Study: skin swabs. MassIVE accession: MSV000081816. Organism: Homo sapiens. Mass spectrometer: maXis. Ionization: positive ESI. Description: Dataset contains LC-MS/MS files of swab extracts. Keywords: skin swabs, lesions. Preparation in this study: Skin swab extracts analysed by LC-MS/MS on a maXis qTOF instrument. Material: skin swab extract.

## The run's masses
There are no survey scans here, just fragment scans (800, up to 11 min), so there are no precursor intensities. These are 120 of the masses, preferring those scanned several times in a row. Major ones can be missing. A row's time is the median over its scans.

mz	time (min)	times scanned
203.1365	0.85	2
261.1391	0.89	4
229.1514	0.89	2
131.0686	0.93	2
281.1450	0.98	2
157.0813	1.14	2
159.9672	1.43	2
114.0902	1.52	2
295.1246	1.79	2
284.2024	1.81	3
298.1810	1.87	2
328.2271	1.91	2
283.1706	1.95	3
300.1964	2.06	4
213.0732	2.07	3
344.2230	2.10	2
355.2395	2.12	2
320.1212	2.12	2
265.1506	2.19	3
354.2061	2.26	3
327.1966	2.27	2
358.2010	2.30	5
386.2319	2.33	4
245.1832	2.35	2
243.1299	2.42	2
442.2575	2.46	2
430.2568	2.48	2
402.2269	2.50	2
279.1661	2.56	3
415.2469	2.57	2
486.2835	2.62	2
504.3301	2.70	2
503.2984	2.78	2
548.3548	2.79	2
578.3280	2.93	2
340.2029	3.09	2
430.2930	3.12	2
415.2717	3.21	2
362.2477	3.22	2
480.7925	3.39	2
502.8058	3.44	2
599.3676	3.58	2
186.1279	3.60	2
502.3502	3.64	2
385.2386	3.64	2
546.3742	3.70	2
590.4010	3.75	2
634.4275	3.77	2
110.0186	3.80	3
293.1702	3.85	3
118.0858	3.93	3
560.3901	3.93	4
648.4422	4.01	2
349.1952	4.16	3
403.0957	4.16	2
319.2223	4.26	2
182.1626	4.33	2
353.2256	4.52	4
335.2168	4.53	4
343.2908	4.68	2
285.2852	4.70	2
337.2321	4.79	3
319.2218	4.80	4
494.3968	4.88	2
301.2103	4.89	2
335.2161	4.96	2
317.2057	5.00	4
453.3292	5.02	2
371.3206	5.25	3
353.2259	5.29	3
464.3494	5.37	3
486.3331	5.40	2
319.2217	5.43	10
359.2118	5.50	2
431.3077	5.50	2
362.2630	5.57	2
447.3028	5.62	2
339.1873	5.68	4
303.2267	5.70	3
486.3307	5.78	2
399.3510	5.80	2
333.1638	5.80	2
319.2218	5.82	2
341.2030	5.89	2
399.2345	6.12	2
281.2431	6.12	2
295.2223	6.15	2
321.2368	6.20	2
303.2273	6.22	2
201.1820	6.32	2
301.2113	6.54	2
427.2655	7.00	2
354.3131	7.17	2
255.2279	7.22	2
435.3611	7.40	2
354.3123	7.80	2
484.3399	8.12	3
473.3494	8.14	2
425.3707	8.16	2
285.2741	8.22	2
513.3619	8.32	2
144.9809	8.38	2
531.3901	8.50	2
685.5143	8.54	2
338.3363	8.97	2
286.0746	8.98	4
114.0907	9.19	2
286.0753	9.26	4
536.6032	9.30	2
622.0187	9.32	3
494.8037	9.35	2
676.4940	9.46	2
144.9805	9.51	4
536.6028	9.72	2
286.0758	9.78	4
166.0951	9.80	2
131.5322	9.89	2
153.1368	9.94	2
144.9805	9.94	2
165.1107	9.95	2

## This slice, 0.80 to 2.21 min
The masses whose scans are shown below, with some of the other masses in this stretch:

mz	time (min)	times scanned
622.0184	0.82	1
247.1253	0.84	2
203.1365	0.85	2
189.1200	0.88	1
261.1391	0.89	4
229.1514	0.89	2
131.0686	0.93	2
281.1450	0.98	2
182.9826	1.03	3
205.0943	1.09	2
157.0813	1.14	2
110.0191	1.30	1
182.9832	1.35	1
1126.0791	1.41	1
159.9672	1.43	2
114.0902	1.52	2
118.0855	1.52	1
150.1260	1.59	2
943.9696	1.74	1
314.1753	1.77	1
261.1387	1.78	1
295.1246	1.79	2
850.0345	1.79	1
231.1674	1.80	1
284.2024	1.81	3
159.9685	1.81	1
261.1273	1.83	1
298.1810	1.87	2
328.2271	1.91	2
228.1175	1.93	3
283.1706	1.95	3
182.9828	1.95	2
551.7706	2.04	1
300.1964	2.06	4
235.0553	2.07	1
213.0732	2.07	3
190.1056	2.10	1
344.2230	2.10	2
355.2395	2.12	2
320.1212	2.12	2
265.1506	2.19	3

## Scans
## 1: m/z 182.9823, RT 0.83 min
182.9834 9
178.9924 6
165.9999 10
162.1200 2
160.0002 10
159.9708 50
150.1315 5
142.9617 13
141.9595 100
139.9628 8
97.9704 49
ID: Reads as inorganic or metal-containing ion. (p = 0.80)

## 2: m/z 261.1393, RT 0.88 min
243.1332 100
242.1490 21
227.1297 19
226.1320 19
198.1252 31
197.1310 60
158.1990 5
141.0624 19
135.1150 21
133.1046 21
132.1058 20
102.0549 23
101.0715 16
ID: Fragments with one fitting formula: 102.0549 C4H8NO2+, 101.0715 C4H9N2O+.

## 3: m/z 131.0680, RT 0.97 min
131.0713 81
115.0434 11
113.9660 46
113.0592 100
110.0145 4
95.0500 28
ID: Ion C6H11O3+, likely [M+H]+ of C6H10O3; structure open. (p = 0.80).
Fragment ions: 95.0500 C6H7O+; 113.0592 C6H9O2+; 131.0713 precursor

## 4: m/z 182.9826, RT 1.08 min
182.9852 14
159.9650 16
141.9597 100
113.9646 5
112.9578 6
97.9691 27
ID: Reads as inorganic or metal-containing ion. (p = 0.80)

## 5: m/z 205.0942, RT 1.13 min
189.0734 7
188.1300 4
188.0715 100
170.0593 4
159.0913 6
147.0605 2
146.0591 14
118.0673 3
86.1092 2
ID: Likely Tryptophan, NC(Cc1c[nH]c2ccccc12)C(=O)O (C11H12N2O2, [M+H]+). (p = 0.83).
Fragment ions: 146.0591 C9H8NO+; 159.0913 C10H11N2+ tryptophan immonium; 170.0593 C11H8NO+; 188.0715 C11H10NO2+
Structure candidates for C11H12N2O2 [M+H]+, most likely first: Tryptophan, NC(Cc1c[nH]c2ccccc12)C(=O)O (83%); none of these (17%)

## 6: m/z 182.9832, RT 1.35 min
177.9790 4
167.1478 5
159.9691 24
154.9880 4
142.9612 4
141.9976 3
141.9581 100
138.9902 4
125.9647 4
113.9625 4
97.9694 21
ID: Reads as inorganic or metal-containing ion. (p = 0.80)

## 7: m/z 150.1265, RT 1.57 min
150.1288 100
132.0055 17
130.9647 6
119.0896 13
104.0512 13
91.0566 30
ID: Ion formula probably C10H16N+.

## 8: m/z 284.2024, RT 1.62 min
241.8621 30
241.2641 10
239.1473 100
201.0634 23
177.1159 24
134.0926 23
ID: Candidate ion formulas, none certain: C16H30NOS+ 0.12.

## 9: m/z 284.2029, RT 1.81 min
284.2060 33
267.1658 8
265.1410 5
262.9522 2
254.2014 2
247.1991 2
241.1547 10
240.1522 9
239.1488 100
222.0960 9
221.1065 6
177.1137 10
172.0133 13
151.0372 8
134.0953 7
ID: Ion C12H30NO6+, likely [M+NH4]+ of C12H26O6; structure open. This scan alone may not settle the call. (p = 0.81).
Fragment ions: 239.1488 C10H23O6+; 284.2060 precursor
Structure candidates for C12H26O6 [M+NH4]+, most likely first: 3,6,9,12,15-Pentaoxaheptadecan-1-ol, CCOCCOCCOCCOCCOCCO (44%); none of these (56%)

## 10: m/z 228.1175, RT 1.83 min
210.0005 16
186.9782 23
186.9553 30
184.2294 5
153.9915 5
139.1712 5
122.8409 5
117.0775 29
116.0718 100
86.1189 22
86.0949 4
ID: Ion formula probably C9H19NNaO4+. Another ion of the same compound would help confirm this.

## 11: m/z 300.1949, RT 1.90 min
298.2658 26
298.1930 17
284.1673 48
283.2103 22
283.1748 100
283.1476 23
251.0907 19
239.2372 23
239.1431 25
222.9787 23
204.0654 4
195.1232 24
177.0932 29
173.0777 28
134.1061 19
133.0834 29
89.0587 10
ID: Ion formula probably C19H26NO2+. This scan alone may not settle the call. Much of the strong signal is not assigned to this ion.

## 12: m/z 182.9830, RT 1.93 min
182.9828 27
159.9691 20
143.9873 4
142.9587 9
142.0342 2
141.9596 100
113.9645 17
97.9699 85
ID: Reads as inorganic or metal-containing ion. (p = 0.80)

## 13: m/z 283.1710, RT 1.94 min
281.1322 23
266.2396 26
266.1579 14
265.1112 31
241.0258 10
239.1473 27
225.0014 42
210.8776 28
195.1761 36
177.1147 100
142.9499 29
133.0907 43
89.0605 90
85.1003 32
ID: Fragments with one fitting formula: 89.0605 C4H9O2+, 85.1003 C6H13+.

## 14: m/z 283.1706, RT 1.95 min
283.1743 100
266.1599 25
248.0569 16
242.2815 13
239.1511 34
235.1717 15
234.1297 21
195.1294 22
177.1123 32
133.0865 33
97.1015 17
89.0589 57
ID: Fragments with one fitting formula: 97.1015 C7H13+, 89.0589 C4H9O2+.

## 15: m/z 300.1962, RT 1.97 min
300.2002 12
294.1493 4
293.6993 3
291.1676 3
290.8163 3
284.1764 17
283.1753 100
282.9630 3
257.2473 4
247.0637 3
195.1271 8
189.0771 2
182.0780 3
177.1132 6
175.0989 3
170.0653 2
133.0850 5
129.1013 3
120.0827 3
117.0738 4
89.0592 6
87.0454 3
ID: Ion formula probably C19H26NO2+. Much of the strong signal is not assigned to this ion.

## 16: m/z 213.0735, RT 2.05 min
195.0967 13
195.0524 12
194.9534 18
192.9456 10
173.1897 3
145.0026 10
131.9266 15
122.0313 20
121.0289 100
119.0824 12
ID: Ion formula probably C10H13O5+. This scan alone may not settle the call.

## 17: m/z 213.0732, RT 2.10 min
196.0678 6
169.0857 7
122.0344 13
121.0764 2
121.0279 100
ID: Ion formula probably C10H13O5+. This scan alone may not settle the call. (p = 0.59).
Fragment ions: 121.0279 C7H5O2+; 169.0857 C9H13O3+
Structure candidates for C10H12O5 [M+H]+, most likely first: 2,3-dihydroxypropyl 4-hydroxybenzoate, O=C(OCC(O)CO)c1ccc(O)cc1 (15%); 2,3-dihydroxypropyl 2-hydroxybenzoate, O=C(OCC(O)CO)c1ccccc1O (7%); none of these (78%)

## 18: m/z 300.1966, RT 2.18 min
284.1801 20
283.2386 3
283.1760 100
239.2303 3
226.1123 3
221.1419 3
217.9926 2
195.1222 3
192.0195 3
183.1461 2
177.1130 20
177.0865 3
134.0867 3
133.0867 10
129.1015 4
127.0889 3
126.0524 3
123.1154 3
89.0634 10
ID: Ion formula probably C19H26NO2+. This scan alone may not settle the call. Much of the strong signal is not assigned to this ion.

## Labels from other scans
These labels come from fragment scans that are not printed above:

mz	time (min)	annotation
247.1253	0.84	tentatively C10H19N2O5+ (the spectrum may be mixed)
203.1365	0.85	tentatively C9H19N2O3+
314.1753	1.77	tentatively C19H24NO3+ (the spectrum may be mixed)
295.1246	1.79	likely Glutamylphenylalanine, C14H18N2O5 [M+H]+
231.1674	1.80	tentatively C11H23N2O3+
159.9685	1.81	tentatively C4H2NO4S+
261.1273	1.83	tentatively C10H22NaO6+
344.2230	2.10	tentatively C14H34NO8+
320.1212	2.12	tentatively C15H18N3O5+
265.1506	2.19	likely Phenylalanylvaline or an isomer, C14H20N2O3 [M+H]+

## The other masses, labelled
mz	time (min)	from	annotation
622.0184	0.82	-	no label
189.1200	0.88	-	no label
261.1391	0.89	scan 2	no label
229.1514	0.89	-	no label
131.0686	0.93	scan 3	probably C6H10O3 [M+H]+
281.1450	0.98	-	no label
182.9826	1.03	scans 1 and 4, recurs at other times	probably an inorganic or metal-containing ion (perhaps background, or a peak's tail)
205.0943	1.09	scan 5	likely Tryptophan, C11H12N2O2 [M+H]+
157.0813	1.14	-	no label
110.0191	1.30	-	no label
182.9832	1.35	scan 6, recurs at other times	probably an inorganic or metal-containing ion (perhaps background, or a peak's tail)
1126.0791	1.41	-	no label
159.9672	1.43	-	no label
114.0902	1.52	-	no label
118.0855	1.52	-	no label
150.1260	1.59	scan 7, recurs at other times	tentatively C10H16N+ (perhaps background, or a peak's tail)
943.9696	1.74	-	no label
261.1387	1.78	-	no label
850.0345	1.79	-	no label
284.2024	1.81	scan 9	probably C12H26O6 [M+NH4]+
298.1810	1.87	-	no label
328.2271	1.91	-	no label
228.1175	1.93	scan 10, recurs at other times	tentatively C9H19NNaO4+ (perhaps background, or a peak's tail)
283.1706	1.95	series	likely a PEG-type polymer or detergent, one of a series with steps of C2H4O
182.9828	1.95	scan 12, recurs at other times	probably an inorganic or metal-containing ion (perhaps background, or a peak's tail)
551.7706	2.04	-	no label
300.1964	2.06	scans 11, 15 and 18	tentatively C19H26NO2+ (the spectrum may be mixed)
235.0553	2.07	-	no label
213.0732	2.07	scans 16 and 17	tentatively C10H13O5+
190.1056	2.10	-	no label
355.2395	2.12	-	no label